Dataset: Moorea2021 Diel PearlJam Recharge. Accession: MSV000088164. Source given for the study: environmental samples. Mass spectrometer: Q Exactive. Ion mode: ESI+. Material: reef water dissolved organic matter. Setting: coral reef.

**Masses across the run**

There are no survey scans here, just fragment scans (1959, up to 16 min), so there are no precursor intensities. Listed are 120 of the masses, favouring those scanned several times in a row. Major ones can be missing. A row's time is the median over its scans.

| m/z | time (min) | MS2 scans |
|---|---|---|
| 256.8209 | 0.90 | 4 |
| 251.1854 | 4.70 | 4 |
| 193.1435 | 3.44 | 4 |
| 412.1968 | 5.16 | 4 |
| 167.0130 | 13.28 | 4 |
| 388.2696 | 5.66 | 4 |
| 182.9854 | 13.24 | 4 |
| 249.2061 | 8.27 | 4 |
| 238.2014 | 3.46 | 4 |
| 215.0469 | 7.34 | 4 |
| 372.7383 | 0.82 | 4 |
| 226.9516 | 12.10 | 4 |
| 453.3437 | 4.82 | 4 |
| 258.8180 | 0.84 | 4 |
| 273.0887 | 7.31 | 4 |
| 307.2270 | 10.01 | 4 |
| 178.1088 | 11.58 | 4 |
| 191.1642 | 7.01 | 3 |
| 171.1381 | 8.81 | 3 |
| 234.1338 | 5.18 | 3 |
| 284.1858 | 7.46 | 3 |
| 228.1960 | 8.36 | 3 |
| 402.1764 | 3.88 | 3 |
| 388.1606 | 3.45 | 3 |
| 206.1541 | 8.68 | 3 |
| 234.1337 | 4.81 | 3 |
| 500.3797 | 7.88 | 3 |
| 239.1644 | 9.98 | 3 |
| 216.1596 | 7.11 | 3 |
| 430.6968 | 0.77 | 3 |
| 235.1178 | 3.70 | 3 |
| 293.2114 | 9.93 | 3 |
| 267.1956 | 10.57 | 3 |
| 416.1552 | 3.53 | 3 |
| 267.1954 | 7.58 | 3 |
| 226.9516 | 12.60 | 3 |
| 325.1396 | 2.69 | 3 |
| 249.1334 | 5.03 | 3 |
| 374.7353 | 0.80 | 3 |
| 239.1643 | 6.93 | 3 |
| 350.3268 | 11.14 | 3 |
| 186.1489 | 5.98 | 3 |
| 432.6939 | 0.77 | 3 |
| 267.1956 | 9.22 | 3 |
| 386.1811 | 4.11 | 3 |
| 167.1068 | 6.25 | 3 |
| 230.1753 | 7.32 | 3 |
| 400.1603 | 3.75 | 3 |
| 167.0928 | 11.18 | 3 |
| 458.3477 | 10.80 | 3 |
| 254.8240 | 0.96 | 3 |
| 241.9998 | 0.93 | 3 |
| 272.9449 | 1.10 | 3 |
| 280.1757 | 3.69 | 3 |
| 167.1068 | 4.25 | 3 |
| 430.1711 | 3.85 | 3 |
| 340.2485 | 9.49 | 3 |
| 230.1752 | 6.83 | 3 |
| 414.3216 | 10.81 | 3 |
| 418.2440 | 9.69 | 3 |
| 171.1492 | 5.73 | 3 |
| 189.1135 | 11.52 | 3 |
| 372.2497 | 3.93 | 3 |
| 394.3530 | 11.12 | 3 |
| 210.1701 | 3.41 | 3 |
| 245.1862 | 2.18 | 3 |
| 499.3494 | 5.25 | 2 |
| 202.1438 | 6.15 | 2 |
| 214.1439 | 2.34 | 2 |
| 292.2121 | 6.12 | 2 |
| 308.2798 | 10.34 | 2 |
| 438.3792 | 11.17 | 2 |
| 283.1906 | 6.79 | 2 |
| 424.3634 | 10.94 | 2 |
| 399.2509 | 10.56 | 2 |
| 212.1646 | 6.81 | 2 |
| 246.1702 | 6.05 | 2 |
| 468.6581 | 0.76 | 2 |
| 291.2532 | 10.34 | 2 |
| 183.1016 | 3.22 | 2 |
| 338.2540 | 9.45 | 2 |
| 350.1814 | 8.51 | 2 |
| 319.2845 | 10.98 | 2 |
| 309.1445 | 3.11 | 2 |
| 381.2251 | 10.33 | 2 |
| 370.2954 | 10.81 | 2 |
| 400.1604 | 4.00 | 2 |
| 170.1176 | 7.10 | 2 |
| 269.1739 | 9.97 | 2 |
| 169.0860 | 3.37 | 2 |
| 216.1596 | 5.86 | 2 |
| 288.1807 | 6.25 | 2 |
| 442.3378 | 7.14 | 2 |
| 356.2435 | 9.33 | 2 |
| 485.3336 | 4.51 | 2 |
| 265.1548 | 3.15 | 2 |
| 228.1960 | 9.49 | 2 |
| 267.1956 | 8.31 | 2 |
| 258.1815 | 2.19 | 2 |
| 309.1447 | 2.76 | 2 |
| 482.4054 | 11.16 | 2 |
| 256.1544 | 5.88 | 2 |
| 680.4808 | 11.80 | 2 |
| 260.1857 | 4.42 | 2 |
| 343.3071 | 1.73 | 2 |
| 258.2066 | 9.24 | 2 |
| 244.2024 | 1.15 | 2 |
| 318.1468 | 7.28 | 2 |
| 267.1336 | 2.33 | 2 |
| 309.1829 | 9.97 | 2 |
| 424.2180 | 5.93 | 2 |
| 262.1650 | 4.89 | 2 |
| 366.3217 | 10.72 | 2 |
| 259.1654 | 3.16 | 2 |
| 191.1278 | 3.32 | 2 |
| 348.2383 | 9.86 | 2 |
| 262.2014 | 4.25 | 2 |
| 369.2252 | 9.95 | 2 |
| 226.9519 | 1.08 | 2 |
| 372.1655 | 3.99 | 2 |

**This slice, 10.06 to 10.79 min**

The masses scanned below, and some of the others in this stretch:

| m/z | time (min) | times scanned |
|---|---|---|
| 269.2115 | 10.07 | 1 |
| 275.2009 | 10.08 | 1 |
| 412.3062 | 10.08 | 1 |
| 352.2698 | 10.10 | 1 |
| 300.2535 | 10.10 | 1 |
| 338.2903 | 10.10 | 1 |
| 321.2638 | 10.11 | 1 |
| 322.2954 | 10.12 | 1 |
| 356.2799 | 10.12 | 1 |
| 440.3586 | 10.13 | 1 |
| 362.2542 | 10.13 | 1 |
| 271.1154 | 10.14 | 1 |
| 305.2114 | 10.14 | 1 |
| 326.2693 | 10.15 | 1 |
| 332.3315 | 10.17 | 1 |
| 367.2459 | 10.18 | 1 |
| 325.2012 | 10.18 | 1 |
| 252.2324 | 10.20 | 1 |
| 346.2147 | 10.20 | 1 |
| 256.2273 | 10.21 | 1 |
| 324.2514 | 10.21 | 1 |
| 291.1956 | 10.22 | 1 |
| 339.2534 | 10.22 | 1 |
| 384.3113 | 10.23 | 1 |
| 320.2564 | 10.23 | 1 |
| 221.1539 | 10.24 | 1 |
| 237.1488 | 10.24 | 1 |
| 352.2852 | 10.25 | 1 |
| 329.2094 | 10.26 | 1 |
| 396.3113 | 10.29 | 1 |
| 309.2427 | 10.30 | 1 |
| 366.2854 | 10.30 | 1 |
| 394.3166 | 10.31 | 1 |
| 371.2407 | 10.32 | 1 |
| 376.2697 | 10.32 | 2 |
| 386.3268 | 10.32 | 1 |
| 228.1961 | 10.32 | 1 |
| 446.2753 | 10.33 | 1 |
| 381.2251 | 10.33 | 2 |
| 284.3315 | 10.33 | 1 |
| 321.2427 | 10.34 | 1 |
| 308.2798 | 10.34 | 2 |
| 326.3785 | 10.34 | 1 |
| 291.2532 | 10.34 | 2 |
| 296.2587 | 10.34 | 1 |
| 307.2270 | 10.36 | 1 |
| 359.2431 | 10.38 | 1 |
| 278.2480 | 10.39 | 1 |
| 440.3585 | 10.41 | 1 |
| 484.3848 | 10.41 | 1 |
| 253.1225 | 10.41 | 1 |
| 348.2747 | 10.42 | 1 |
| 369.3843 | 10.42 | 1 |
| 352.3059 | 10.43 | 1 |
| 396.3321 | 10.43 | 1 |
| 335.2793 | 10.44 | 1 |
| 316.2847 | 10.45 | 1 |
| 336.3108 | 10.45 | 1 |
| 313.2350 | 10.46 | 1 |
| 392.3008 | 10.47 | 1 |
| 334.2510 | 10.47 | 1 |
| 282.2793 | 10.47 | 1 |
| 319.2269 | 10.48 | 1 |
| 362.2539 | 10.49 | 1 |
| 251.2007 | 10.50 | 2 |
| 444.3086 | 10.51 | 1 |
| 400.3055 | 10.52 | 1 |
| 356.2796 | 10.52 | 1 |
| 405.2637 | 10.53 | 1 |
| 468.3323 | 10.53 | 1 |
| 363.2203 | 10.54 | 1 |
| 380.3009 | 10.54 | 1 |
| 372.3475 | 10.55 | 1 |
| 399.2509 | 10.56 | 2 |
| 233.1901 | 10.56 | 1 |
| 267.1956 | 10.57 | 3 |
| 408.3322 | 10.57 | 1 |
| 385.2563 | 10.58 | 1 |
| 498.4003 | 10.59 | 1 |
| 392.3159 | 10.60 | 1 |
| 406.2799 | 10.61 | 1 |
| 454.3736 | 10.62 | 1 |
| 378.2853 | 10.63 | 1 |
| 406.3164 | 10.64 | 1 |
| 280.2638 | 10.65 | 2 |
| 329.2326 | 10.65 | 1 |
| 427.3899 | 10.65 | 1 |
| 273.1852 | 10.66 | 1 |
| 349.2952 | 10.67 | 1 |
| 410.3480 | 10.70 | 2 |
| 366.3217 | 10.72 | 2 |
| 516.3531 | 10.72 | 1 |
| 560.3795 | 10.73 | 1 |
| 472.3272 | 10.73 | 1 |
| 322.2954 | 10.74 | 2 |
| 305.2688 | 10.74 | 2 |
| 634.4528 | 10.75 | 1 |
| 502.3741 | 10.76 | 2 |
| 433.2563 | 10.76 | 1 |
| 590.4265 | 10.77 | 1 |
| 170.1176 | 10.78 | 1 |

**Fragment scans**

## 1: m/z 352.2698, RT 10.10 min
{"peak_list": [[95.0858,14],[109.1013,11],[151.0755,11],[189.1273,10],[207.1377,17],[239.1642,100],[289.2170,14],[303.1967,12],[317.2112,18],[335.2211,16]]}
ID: Best ion formula, uncertain: C17H38NO6+. This ion alone may not settle the call. Confidence 0.77.
Peak formulas, by exact mass:
m/z 95.0858 C7H11+
m/z 109.1013 C8H13+
m/z 151.0755 C9H11O2+
m/z 189.1273 C13H17O+
m/z 239.1642 C14H23O3+

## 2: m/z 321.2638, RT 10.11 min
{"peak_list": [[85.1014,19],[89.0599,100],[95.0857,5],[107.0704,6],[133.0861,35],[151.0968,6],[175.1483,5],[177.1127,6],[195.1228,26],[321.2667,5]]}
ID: Tentatively 2-[2-[2-(2-nonoxyethoxy)ethoxy]ethoxy]ethanol, CCCCCCCCCOCCOCCOCCOCCO or a related isomer (C17H36O5, [M+H]+). Confidence 0.51. Likely class: Organooxygen compounds.
Peak formulas, by exact mass:
m/z 85.1014 C6H13+
m/z 95.0857 C7H11+
m/z 107.0704 C4H11O3+
m/z 151.0968 C6H15O4+
m/z 175.1483 C13H19+
m/z 195.1228 C8H19O5+
m/z 321.2667 precursor
Candidates for C17H36O5 [M+H]+, with the chance of each:
2-[2-[2-(2-nonoxyethoxy)ethoxy]ethoxy]ethanol, CCCCCCCCCOCCOCCOCCOCCO: 0.20
other: 0.80

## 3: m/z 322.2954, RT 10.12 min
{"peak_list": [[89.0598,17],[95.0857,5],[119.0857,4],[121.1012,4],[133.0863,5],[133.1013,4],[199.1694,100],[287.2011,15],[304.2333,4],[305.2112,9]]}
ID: Best ion formula, uncertain: C17H40NO4+. This spectrum alone may not be enough to confirm it. Much of the strong signal is not assigned to this ion.

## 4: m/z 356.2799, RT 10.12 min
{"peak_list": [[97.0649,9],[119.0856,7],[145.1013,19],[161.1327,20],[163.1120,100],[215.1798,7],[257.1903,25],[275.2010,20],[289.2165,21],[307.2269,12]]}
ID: Best ion formula, uncertain: C20H38NO4+. Confidence 0.79.
Peak formulas, by exact mass:
m/z 97.0649 C6H9O+
m/z 119.0856 C9H11+
m/z 145.1013 C11H13+
m/z 161.1327 C12H17+
m/z 163.1120 C11H15O+
m/z 257.1903 C18H25O+
m/z 275.2010 C18H27O2+
m/z 289.2165 C19H29O2+
m/z 307.2269 C19H31O3+

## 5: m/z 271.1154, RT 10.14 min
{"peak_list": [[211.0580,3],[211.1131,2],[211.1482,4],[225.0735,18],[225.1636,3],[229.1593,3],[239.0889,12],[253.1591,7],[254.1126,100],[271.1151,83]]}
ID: Losses from the precursor: CH4O to 239.0889, C2H6O to 225.0735. Tentative formulas, best first: C17H19OS+ 0.76. If C17H19OS+: fragments: 239.0889 C16H15S+, 225.0735 C15H13S+, 211.1482 C16H19+.

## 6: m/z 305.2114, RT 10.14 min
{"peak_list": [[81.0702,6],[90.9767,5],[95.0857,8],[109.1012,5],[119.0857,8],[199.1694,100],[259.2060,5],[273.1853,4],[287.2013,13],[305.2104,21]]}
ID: Ion formula C19H29O3+; adduct and structure open. Confidence 1.00.
Peak formulas, by exact mass:
m/z 81.0702 C6H9+
m/z 95.0857 C7H11+
m/z 109.1012 C8H13+
m/z 119.0857 C9H11+
m/z 199.1694 C12H23O2+
m/z 259.2060 C18H27O+
m/z 273.1853 C18H25O2+
m/z 287.2013 C19H27O2+
m/z 305.2104 precursor

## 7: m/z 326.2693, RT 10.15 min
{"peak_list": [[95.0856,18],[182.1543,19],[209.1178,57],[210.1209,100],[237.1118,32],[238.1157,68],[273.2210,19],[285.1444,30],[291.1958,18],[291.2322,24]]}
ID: Ion formula C19H36NO3+; adduct and structure open. This ion alone may not settle the call. Much of the strong signal is not assigned to this ion.

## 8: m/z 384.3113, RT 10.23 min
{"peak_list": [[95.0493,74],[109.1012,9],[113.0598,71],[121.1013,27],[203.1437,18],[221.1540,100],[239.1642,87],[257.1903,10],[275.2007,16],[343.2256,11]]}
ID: Tentative formulas, best first: C22H42NO4+ 0.52. If C22H42NO4+: assigned product ions: 239.1642 C14H23O3+, 203.1437 C14H19O+, 121.1013 C9H13+, 113.0598 C6H9O2+, 109.1012 C8H13+, 95.0493 C6H7O+.

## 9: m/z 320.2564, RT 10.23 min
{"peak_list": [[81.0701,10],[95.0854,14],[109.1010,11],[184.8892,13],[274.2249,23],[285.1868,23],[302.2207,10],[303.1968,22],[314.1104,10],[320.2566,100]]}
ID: Best ion formula, uncertain: C18H35NNaO2+. This ion alone may not settle the call.

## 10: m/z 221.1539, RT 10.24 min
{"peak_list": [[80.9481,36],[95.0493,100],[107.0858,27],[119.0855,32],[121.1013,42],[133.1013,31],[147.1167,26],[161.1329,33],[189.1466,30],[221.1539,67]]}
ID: Ion formula C14H21O2+; adduct and structure open. Confidence 1.00.
Peak formulas, by exact mass:
m/z 95.0493 C6H7O+
m/z 107.0858 C8H11+
m/z 119.0855 C9H11+
m/z 121.1013 C9H13+
m/z 133.1013 C10H13+
m/z 147.1167 C11H15+
m/z 161.1329 C12H17+
m/z 221.1539 precursor

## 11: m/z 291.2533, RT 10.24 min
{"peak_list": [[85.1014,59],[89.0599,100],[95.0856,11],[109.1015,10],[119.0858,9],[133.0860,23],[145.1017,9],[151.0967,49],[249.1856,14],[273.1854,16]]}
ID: Best ion formula, uncertain: C16H35O4+. This scan alone may not settle the call. Confidence 0.72.
Peak formulas, by exact mass:
m/z 85.1014 C6H13+
m/z 95.0856 C7H11+
m/z 109.1015 C8H13+
m/z 119.0858 C9H11+
m/z 151.0967 C6H15O4+

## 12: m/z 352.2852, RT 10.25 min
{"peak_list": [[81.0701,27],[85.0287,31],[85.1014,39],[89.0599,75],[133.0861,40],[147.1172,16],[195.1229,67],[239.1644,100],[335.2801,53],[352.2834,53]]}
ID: Best ion formula, uncertain: C21H38NO3+. Confidence 0.88.
Peak formulas, by exact mass:
m/z 81.0701 C6H9+
m/z 85.0287 C4H5O2+
m/z 85.1014 C6H13+
m/z 147.1172 C11H15+
m/z 239.1644 C14H23O3+
m/z 352.2834 precursor

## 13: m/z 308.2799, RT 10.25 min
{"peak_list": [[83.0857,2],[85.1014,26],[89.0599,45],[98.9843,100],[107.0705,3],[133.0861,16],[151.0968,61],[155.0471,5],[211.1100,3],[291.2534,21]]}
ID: C16H38NO4+; most likely C16H34O4 as [M+NH4]+. No structure assigned. Confidence 0.94. Likely class: Organooxygen compounds.
Peak formulas, by exact mass:
m/z 85.1014 C6H13+
m/z 151.0968 C6H15O4+
m/z 291.2534 C16H35O4+
Candidates for C16H34O4 [M+NH4]+, with the chance of each:
2-[2-(2-decoxyethoxy)ethoxy]ethanol, CCCCCCCCCCOCCOCCOCCO: 0.18
2-[2-[2-(8-methylnonoxy)ethoxy]ethoxy]ethanol, CC(C)CCCCCCCOCCOCCOCCO: 0.08
2-[2-[2-(2-methylnonoxy)ethoxy]ethoxy]ethanol, CCCCCCCC(C)COCCOCCOCCO: 0.04
2-[2-[2-(3-methylnonoxy)ethoxy]ethoxy]ethanol, CCCCCCC(C)CCOCCOCCOCCO: 0.03
other: 0.67

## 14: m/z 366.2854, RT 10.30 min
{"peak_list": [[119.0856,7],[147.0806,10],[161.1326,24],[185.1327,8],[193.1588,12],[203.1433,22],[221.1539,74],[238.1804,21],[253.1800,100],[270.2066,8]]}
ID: Best ion formula, uncertain: C18H40NO6+. This ion alone may not settle the call. Confidence 0.86.
Peak formulas, by exact mass:
m/z 119.0856 C9H11+
m/z 147.0806 C10H11O+
m/z 161.1326 C12H17+
m/z 185.1327 C14H17+
m/z 193.1588 C13H21O+
m/z 253.1800 C15H25O3+
m/z 270.2066 C15H28NO3+

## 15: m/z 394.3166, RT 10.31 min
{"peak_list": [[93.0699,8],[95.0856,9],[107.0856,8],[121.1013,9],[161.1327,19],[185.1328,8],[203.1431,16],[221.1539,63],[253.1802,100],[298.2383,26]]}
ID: By mass alone: 161.1327 C12H17+, 121.1013 C9H13+, 107.0856 C8H11+, 95.0856 C7H11+, 93.0699 C7H9+. Tentative formulas, best first: C20H44NO6+ 0.17.

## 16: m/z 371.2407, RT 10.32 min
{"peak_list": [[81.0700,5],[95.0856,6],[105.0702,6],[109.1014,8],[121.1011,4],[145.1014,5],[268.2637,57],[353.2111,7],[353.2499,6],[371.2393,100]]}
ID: Best ion formula, uncertain: C18H36NaO6+. This ion alone may not settle the call.

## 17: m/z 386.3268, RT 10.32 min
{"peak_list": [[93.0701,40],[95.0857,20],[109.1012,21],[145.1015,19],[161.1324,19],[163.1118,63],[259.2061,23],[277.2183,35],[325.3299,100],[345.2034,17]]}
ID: Best ion formula, uncertain: C22H44NO4+. Confidence 0.53.
Peak formulas, by exact mass:
m/z 93.0701 C7H9+
m/z 95.0857 C7H11+
m/z 109.1012 C8H13+
m/z 145.1015 C11H13+
m/z 161.1324 C12H17+
m/z 163.1118 C11H15O+

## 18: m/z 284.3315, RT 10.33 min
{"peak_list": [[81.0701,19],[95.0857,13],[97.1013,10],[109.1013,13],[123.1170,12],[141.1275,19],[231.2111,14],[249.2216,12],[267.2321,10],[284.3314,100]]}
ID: Best ion formula, uncertain: C19H42N+. This spectrum alone may not be enough to confirm it.

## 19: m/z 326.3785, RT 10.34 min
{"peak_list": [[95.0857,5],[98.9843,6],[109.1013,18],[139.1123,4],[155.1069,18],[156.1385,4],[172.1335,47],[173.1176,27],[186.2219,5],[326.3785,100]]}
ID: Best ion formula, uncertain: C22H48N+. This spectrum alone may not be enough to confirm it.

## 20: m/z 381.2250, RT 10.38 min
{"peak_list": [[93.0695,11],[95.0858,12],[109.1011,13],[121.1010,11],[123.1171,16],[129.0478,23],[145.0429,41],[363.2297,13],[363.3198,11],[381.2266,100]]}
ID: C19H34NaO6+; most likely C19H34O6 as [M+Na]+. No structure assigned. Confidence 0.91. Likely class: Fatty Acyls. This ion alone may not settle the call.
Peak formulas, by exact mass:
m/z 93.0695 C7H9+
m/z 95.0858 C7H11+
m/z 109.1011 C8H13+
m/z 121.1010 C9H13+
m/z 123.1171 C9H15+
m/z 381.2266 precursor

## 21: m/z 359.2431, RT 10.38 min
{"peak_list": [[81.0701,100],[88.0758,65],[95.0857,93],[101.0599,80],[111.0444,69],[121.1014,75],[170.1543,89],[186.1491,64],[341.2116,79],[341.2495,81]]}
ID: Elutes with scan 20, and the two masses fit one molecule, C19H34O6, as [M+Na]+ there and [M+H]+ here. The ion is then C19H35O6+.
Peak formulas, by exact mass:
m/z 81.0701 C6H9+
m/z 95.0857 C7H11+
m/z 101.0599 C5H9O2+
m/z 111.0444 C6H7O2+
m/z 121.1014 C9H13+

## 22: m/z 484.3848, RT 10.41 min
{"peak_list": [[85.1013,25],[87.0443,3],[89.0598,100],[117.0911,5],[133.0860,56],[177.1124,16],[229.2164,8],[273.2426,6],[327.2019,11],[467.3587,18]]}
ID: Tentatively CCCCCCCCCCOCCOCCOCCOCCOCCOCCOCCO or a related isomer (C24H50O8, [M+NH4]+). Confidence 0.66. Likely class: Organooxygen compounds.
Peak formulas, by exact mass:
m/z 85.1013 C6H13+
m/z 89.0598 C4H9O2+
m/z 117.0911 C6H13O2+
m/z 133.0860 C6H13O3+
m/z 177.1124 C8H17O4+
m/z 229.2164 C14H29O2+
m/z 327.2019 C14H31O8+
m/z 467.3587 C24H51O8+

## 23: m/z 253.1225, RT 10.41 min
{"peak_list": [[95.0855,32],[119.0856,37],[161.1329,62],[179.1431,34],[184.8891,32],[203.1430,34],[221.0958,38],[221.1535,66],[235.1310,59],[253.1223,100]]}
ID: Ion formula C17H17O2+; adduct and structure open. This scan alone may not settle the call.

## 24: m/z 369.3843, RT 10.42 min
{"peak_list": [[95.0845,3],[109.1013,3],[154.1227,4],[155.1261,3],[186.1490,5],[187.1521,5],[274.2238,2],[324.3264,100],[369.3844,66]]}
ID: Tentatively Stearamidopropyl dimethylamine, CCCCCCCCCCCCCCCCCC(=O)NCCCN(C)C or a related isomer (C23H48N2O, [M+H]+). Confidence 0.69. Likely class: Fatty Acyls. This scan alone may not settle the call.
Peak formulas, by exact mass:
m/z 324.3264 C21H42NO+
m/z 369.3844 precursor

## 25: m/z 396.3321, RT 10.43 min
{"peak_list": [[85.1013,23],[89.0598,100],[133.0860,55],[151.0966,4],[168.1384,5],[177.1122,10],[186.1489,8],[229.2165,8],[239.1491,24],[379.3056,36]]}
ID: Tentatively 2-[2-[2-[2-(2-decoxyethoxy)ethoxy]ethoxy]ethoxy]ethanol, CCCCCCCCCCOCCOCCOCCOCCOCCO or a related isomer (C20H42O6, [M+NH4]+). Confidence 0.51. Likely class: Organooxygen compounds.
Peak formulas, by exact mass:
m/z 85.1013 C6H13+
m/z 89.0598 C4H9O2+
m/z 133.0860 C6H13O3+
m/z 168.1384 C10H18NO+
m/z 177.1122 C8H17O4+
m/z 186.1489 C10H20NO2+
m/z 239.1491 C10H23O6+
m/z 379.3056 C20H43O6+

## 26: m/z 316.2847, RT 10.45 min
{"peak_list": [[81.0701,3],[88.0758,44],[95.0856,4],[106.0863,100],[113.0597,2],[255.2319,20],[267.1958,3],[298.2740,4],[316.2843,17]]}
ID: Tentatively N,N-bis(2-hydroxyethyl)tetradecanamide, CCCCCCCCCCCCCC(=O)N(CCO)CCO or a related isomer (C18H37NO3, [M+H]+). Confidence 0.55. Likely class: Fatty Acyls.
Peak formulas, by exact mass:
m/z 88.0758 C4H10NO+
m/z 106.0863 C4H12NO2+
m/z 255.2319 C16H31O2+
m/z 316.2843 precursor

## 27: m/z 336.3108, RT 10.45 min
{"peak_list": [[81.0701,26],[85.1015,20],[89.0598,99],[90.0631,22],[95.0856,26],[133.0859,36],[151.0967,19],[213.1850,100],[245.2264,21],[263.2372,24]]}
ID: C18H42NO4+; most likely C18H38O4 as [M+NH4]+. No structure assigned. Confidence 0.76.
Peak formulas, by exact mass:
m/z 81.0701 C6H9+
m/z 85.1015 C6H13+
m/z 95.0856 C7H11+
m/z 151.0967 C6H15O4+

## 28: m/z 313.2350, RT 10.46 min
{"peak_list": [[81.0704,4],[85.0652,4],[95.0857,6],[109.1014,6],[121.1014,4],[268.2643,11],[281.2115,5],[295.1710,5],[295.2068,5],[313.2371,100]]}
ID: C16H34NaO4+; most likely C16H34O4 as [M+Na]+. No structure assigned. Confidence 0.93. Likely class: Organooxygen compounds. This ion alone may not settle the call.
Peak formulas, by exact mass:
m/z 81.0704 C6H9+
m/z 85.0652 C5H9O+
m/z 95.0857 C7H11+
m/z 109.1014 C8H13+
m/z 121.1014 C9H13+
m/z 313.2371 precursor

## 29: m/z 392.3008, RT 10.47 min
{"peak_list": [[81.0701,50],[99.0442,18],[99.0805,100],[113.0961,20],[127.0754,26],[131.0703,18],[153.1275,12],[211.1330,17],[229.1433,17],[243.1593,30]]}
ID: C20H42NO6+; most likely C20H38O6 as [M+NH4]+. No structure assigned. This scan alone may not settle the call. Confidence 0.82.
Peak formulas, by exact mass:
m/z 81.0701 C6H9+
m/z 99.0442 C5H7O2+
m/z 99.0805 C6H11O+
m/z 113.0961 C7H13O+
m/z 127.0754 C7H11O2+
m/z 131.0703 C6H11O3+
m/z 153.1275 C10H17O+
m/z 211.1330 C12H19O3+

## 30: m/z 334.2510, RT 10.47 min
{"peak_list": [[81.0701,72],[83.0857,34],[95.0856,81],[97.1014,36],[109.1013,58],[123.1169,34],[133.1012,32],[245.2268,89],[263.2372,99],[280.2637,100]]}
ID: By mass alone: 133.1012 C10H13+, 123.1169 C9H15+, 109.1013 C8H13+, 97.1014 C7H13+, 95.0856 C7H11+, 83.0857 C6H11+, 81.0701 C6H9+.

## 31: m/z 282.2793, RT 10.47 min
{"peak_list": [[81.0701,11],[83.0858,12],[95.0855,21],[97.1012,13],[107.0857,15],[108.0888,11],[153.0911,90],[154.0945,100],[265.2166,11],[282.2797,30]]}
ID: Ion formula C18H36NO+; adduct and structure open. This scan alone may not settle the call. Much of the strong signal is not assigned to this ion.

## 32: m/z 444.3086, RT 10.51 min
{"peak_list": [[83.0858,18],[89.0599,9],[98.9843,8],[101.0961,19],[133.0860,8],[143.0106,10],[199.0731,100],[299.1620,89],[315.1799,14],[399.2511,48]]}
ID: C20H47NO7P+; most likely C20H43O7P as [M+NH4]+. No structure assigned. Confidence 0.82.
Peak formulas, by exact mass:
m/z 83.0858 C6H11+
m/z 89.0599 C4H9O2+
m/z 98.9843 H4O4P+
m/z 101.0961 C6H13O+
m/z 133.0860 C6H13O3+
m/z 143.0106 C2H8O5P+
m/z 199.0731 C6H16O5P+
m/z 299.1620 C12H28O6P+
m/z 399.2511 C18H40O7P+
Candidates for C20H43O7P [M+NH4]+, with the chance of each:
CCCCCCOCCOP(=O)(OCCOCCCC)OCCOCCCC (in silico): 0.10
other: 0.90

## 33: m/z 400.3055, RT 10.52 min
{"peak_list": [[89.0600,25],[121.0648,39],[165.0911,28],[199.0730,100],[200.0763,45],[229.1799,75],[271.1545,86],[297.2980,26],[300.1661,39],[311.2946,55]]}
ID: C22H42NO5+; most likely C22H38O5 as [M+NH4]+. No structure assigned. Confidence 0.95.
Peak formulas, by exact mass:
m/z 121.0648 C8H9O+
m/z 165.0911 C10H13O2+
m/z 229.1799 C13H25O3+
m/z 271.1545 C14H23O5+
m/z 311.2946 C20H39O2+
Candidates for C22H38O5 [M+NH4]+, with the chance of each:
Triton X-45(n=4), CC(C)(C)CC(C)(C)c1ccc(OCCOCCOCCOCCO)cc1: 0.11
other: 0.89

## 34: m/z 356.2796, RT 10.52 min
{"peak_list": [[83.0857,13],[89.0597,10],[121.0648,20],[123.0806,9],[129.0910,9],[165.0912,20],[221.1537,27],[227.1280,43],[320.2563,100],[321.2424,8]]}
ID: Ion formula C20H38NO4+; adduct and structure open. This scan alone may not settle the call.

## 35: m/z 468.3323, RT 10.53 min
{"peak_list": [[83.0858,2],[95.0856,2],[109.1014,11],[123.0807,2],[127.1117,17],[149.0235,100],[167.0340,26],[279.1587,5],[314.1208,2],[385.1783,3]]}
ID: Best ion formula, uncertain: C26H46NO6+. Confidence 0.69.
Peak formulas, by exact mass:
m/z 109.1014 C8H13+
m/z 127.1117 C8H15O+
m/z 149.0235 C8H5O3+
m/z 167.0340 C8H7O4+
m/z 279.1587 C16H23O4+

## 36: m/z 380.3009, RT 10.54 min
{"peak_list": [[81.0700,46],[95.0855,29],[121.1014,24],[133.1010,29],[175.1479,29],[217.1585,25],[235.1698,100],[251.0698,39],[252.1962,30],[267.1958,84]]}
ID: C19H42NO6+; most likely C19H38O6 as [M+NH4]+. No structure assigned. This scan alone may not settle the call. Confidence 0.71.
Peak formulas, by exact mass:
m/z 81.0700 C6H9+
m/z 95.0855 C7H11+
m/z 121.1014 C9H13+
m/z 133.1010 C10H13+
m/z 175.1479 C13H19+
m/z 267.1958 C16H27O3+

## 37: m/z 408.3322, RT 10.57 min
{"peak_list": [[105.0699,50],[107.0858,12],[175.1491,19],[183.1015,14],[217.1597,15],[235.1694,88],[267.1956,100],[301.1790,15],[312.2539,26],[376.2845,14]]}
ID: Best ion formula, uncertain: C21H46NO6+. This spectrum alone may not be enough to confirm it. Much of the strong signal is not assigned to this ion.

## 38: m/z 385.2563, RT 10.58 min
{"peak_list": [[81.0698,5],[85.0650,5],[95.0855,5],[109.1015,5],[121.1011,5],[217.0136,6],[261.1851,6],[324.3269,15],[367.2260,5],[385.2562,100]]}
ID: Appears at about the same time as scan 36, and together they fit one molecule, C19H38O6, as [M+NH4]+ there and [M+Na]+ here. The ion is then C19H38NaO6+.

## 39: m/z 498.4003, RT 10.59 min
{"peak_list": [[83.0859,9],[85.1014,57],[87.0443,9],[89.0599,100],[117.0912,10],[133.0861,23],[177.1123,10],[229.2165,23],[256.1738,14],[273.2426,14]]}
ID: Tentatively CCCCCCCCCCCOCCOCCOCCOCCOCCOCCOCCO or a related isomer (C25H52O8, [M+NH4]+). Confidence 0.51.
Peak formulas, by exact mass:
m/z 83.0859 C6H11+
m/z 85.1014 C6H13+
m/z 87.0443 C4H7O2+
m/z 89.0599 C4H9O2+
m/z 117.0912 C6H13O2+
m/z 133.0861 C6H13O3+
m/z 177.1123 C8H17O4+
m/z 229.2165 C14H29O2+
m/z 273.2426 C16H33O3+

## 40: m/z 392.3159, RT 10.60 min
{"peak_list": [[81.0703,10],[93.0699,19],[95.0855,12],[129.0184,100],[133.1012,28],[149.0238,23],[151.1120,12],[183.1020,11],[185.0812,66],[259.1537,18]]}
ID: By mass alone: 151.1120 C10H15O+, 133.1012 C10H13+, 129.0184 C5H5O4+, 95.0855 C7H11+, 93.0699 C7H9+, 81.0703 C6H9+.

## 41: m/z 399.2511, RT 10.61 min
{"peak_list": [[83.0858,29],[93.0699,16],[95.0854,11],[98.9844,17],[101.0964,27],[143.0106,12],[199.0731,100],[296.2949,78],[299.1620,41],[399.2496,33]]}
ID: [M+H]+ of C18H39O7P, probably Tri(butoxyethyl)phosphate, CCCCOCCOP(=O)(OCCOCCCC)OCCOCCCC. Confidence 0.90.
Peak formulas, by exact mass:
m/z 83.0858 C6H11+
m/z 93.0699 C7H9+
m/z 95.0854 C7H11+
m/z 98.9844 H4O4P+
m/z 101.0964 C6H13O+
m/z 143.0106 C2H8O5P+
m/z 199.0731 C6H16O5P+
m/z 299.1620 C12H28O6P+
m/z 399.2496 precursor
Candidates for C18H39O7P [M+H]+, with the chance of each:
Tri(butoxyethyl)phosphate, CCCCOCCOP(=O)(OCCOCCCC)OCCOCCCC: 0.90
other: 0.10

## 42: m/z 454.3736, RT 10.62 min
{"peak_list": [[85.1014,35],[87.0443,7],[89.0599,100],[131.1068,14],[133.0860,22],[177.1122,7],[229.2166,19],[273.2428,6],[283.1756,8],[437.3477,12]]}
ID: Tentatively CCCCCCCCCCCOCCOCCOCCOCCOCCOCCO or a related isomer (C23H48O7, [M+NH4]+). Confidence 0.51. Likely class: Organooxygen compounds.
Peak formulas, by exact mass:
m/z 85.1014 C6H13+
m/z 87.0443 C4H7O2+
m/z 89.0599 C4H9O2+
m/z 131.1068 C7H15O2+
m/z 133.0860 C6H13O3+
m/z 177.1122 C8H17O4+
m/z 229.2166 C14H29O2+
m/z 283.1756 C12H27O7+
m/z 437.3477 C23H49O7+

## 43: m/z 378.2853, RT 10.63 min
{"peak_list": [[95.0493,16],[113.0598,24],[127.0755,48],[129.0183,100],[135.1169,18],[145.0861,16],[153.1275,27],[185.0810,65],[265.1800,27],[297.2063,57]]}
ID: C19H40NO6+; most likely C19H36O6 as [M+NH4]+. No structure assigned. Confidence 0.73.
Peak formulas, by exact mass:
m/z 95.0493 C6H7O+
m/z 113.0598 C6H9O2+
m/z 127.0755 C7H11O2+
m/z 129.0183 C5H5O4+
m/z 135.1169 C10H15+
m/z 145.0861 C7H13O3+
m/z 153.1275 C10H17O+
m/z 185.0810 C9H13O4+
m/z 265.1800 C16H25O3+
m/z 297.2063 C17H29O4+

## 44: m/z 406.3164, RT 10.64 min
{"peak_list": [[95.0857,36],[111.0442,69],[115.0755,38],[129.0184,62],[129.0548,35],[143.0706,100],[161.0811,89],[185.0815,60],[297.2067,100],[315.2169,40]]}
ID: C21H44NO6+; most likely C21H40O6 as [M+NH4]+. No structure assigned. This scan alone may not settle the call. Confidence 0.92.
Peak formulas, by exact mass:
m/z 95.0857 C7H11+
m/z 111.0442 C6H7O2+
m/z 115.0755 C6H11O2+
m/z 129.0184 C5H5O4+
m/z 129.0548 C6H9O3+
m/z 143.0706 C7H11O3+
m/z 161.0811 C7H13O4+
m/z 185.0815 C9H13O4+
Candidates for C21H40O6 [M+NH4]+, with the chance of each:
CCCCOCCOCCOC(=O)CCCCCCCCCCCC(=O)O (in silico): 0.15
other: 0.85

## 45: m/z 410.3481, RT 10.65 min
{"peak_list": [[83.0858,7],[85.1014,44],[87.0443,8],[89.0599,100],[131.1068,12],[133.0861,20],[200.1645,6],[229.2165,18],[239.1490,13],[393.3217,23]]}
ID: Tentatively 2-[2-[2-[2-(2-undecoxyethoxy)ethoxy]ethoxy]ethoxy]ethanol, CCCCCCCCCCCOCCOCCOCCOCCOCCO or a related isomer (C21H44O6, [M+NH4]+). Confidence 0.51. Likely class: Organooxygen compounds.
Peak formulas, by exact mass:
m/z 83.0858 C6H11+
m/z 85.1014 C6H13+
m/z 87.0443 C4H7O2+
m/z 131.1068 C7H15O2+
m/z 200.1645 C11H22NO2+
m/z 239.1490 C10H23O6+
m/z 393.3217 C21H45O6+

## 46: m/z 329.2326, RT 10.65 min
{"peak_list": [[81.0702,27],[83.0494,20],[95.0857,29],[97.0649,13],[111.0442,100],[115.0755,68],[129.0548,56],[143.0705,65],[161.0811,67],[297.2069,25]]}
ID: C18H33O5+; most likely C18H32O5 as [M+H]+. No structure assigned. Confidence 0.85.
Peak formulas, by exact mass:
m/z 81.0702 C6H9+
m/z 83.0494 C5H7O+
m/z 95.0857 C7H11+
m/z 97.0649 C6H9O+
m/z 111.0442 C6H7O2+
m/z 115.0755 C6H11O2+
m/z 129.0548 C6H9O3+
m/z 143.0705 C7H11O3+
m/z 161.0811 C7H13O4+
m/z 297.2069 C17H29O4+

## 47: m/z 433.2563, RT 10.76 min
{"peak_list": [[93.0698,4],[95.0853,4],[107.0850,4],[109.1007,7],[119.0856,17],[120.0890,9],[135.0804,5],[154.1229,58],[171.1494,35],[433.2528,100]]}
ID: By mass alone: 171.1494 C9H19N2O+, 154.1229 C9H16NO+, 135.0804 C9H11O+, 119.0856 C9H11+, 95.0853 C7H11+, 93.0698 C7H9+. Tentative formulas, best first: C21H33N6O4+ 0.10.

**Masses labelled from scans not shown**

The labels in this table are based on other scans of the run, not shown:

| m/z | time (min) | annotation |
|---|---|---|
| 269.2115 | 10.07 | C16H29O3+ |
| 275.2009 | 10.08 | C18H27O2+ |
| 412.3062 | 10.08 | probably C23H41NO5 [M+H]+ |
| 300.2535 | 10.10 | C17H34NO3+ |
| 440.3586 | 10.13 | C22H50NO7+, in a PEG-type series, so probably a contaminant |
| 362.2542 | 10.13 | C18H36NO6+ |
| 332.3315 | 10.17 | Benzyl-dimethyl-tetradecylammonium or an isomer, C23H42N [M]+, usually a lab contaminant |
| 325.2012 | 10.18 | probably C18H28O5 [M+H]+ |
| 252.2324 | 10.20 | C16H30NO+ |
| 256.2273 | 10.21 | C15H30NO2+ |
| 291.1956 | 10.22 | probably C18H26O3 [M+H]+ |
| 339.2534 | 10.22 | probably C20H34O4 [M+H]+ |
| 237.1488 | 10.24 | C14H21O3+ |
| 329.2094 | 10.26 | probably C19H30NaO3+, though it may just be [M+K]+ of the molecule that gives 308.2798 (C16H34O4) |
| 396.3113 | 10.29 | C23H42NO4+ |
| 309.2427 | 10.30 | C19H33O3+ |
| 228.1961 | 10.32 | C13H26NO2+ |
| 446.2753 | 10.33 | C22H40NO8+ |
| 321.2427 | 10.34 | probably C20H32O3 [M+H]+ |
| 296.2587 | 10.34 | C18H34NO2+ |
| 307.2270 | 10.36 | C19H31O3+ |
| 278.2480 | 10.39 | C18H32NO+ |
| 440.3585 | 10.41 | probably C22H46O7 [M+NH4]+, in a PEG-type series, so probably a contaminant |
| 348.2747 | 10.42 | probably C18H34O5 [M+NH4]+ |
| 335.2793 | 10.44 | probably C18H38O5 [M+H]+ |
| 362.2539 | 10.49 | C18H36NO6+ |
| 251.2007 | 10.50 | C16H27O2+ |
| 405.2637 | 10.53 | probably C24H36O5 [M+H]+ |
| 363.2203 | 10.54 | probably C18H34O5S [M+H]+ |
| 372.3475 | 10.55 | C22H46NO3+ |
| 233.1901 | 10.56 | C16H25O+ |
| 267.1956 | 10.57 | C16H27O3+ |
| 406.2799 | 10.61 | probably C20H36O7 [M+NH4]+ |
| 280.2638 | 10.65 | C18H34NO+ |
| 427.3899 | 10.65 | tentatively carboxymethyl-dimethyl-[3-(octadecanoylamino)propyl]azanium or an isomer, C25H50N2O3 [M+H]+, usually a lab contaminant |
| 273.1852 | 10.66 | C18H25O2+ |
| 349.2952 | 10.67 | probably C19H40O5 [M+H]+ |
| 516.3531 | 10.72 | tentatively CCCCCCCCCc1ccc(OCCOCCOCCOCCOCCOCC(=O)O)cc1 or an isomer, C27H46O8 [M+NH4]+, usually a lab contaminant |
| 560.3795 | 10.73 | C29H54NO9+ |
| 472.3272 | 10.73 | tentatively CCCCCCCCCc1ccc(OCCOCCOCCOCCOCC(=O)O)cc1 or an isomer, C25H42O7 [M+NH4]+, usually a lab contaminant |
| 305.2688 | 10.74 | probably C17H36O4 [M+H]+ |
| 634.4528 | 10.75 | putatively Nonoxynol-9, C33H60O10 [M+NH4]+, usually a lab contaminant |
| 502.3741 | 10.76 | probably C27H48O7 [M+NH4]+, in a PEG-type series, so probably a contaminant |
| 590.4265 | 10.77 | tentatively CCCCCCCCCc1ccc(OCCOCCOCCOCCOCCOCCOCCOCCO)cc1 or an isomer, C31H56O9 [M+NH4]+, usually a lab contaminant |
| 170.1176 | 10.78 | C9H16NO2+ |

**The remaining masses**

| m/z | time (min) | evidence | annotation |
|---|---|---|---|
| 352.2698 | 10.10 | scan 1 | tentatively C17H38NO6+ |
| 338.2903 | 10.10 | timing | probably [M+NH4]+ of the molecule that gives 321.2638 (C17H36O5), usually a lab contaminant |
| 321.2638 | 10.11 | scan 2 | tentatively 2-[2-[2-(2-nonoxyethoxy)ethoxy]ethoxy]ethanol or an isomer, C17H36O5 [M+H]+, usually a lab contaminant |
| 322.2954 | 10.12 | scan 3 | tentatively C17H40NO4+ (the spectrum may be mixed) |
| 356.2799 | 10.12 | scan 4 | tentatively C20H38NO4+ |
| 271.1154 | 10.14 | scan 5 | unlabelled |
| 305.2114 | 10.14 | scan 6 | C19H29O3+ |
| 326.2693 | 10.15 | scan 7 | probably C19H36NO3+ (the spectrum may be mixed) |
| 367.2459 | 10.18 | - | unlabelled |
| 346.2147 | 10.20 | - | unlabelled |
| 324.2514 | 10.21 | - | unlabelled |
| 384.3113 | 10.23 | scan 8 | unlabelled |
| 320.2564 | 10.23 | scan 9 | tentatively C18H35NNaO2+ |
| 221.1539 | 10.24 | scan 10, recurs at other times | C14H21O2+ (perhaps background, or a peak's tail) |
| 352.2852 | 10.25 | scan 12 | tentatively C21H38NO3+ |
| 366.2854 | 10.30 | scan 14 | tentatively C18H40NO6+ |
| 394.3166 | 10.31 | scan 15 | unlabelled |
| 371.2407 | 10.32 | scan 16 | tentatively C18H36NaO6+ |
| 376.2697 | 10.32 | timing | probably [M+NH4]+ of the molecule that gives 359.2431 (C19H34O6) |
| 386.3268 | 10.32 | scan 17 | tentatively C22H44NO4+ |
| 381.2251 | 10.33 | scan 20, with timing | probably [M+Na]+ of the molecule that gives 359.2431 (C19H34O6) |
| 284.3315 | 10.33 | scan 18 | tentatively C19H42N+ |
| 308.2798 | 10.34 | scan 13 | probably C16H34O4 [M+NH4]+, in a PEG-type series, so probably a contaminant |
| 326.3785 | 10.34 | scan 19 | tentatively C22H48N+ |
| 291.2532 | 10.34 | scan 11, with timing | probably [M+H]+ of the molecule that gives 308.2798 (C16H34O4), in a PEG-type series, so probably a contaminant |
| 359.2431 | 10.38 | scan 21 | probably C19H34O6 [M+H]+ |
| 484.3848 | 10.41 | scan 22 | tentatively CCCCCCCCCCOCCOCCOCCOCCOCCOCCOCCO or an isomer, C24H50O8 [M+NH4]+, usually a lab contaminant |
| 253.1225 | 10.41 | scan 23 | probably C17H17O2+ |
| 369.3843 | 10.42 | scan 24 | tentatively Stearamidopropyl dimethylamine or an isomer, C23H48N2O [M+H]+, usually a lab contaminant |
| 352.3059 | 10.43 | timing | probably [M+NH4]+ of the molecule that gives 335.2793 (C18H38O5) |
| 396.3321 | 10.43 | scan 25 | tentatively 2-[2-[2-[2-(2-decoxyethoxy)ethoxy]ethoxy]ethoxy]ethanol or an isomer, C20H42O6 [M+NH4]+, usually a lab contaminant |
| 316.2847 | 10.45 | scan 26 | tentatively N,N-bis(2-hydroxyethyl)tetradecanamide or an isomer, C18H37NO3 [M+H]+, usually a lab contaminant |
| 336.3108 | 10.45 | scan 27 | probably C18H38O4 [M+NH4]+, in a PEG-type series, so probably a contaminant |
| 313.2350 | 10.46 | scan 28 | probably C16H34O4 [M+Na]+ |
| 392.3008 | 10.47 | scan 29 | probably C20H38O6 [M+NH4]+ |
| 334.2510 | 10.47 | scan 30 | unlabelled |
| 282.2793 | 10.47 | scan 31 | probably C18H36NO+ (the spectrum may be mixed) |
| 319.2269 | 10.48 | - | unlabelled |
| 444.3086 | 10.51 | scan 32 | probably C20H43O7P [M+NH4]+ |
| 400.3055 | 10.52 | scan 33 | probably C22H38O5 [M+NH4]+ |
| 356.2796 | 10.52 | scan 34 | probably C20H38NO4+ |
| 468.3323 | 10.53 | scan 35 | tentatively C26H46NO6+ |
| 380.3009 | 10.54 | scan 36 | probably C19H38O6 [M+NH4]+ |
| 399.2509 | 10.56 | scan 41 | likely Tri(butoxyethyl)phosphate, C18H39O7P [M+H]+, usually a lab contaminant |
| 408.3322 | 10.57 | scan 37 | tentatively C21H46NO6+ (the spectrum may be mixed) |
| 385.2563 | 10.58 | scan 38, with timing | probably [M+Na]+ of the molecule that gives 380.3009 (C19H38O6) |
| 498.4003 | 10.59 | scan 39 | tentatively CCCCCCCCCCCOCCOCCOCCOCCOCCOCCOCCO or an isomer, C25H52O8 [M+NH4]+, usually a lab contaminant |
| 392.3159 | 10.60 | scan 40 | unlabelled |
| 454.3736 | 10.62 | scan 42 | tentatively CCCCCCCCCCCOCCOCCOCCOCCOCCOCCO or an isomer, C23H48O7 [M+NH4]+, usually a lab contaminant |
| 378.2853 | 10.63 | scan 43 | probably C19H36O6 [M+NH4]+ |
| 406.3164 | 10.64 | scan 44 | probably C21H40O6 [M+NH4]+ |
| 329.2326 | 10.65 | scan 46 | probably C18H32O5 [M+H]+ |
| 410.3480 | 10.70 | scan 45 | tentatively 2-[2-[2-[2-(2-undecoxyethoxy)ethoxy]ethoxy]ethoxy]ethanol or an isomer, C21H44O6 [M+NH4]+, usually a lab contaminant |
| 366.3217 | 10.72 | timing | probably [M+NH4]+ of the molecule that gives 349.2952 (C19H40O5) |
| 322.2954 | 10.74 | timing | probably [M+NH4]+ of the molecule that gives 305.2688 (C17H36O4) |
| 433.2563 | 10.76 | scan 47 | unlabelled |

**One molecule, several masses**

- At 10.11 min, 2 masses probably come from one molecule, tentatively 2-[2-[2-(2-nonoxyethoxy)ethoxy]ethoxy]ethanol or an isomer (C17H36O5), usually a lab contaminant: 321.2638 [M+H]+ and 338.2903 [M+NH4]+.
- At 10.34 min, 2 masses probably come from one molecule, C16H34O4, in a PEG-type series, so probably a contaminant: 308.2798 [M+NH4]+ and 291.2532 [M+H]+.
- At 10.38 min, 3 masses probably come from one molecule, C19H34O6: 359.2431 [M+H]+, 381.2251 [M+Na]+ and 376.2697 [M+NH4]+.
- At 10.44 min, 2 masses probably come from one molecule, C18H38O5: 335.2793 [M+H]+ and 352.3059 [M+NH4]+.
- At 10.54 min, 2 masses probably come from one molecule, C19H38O6: 380.3009 [M+NH4]+ and 385.2563 [M+Na]+.
- At 10.67 min, 2 masses probably come from one molecule, C19H40O5: 349.2952 [M+H]+ and 366.3217 [M+NH4]+.
- At 10.74 min, 2 masses probably come from one molecule, C17H36O4: 305.2688 [M+H]+ and 322.2954 [M+NH4]+.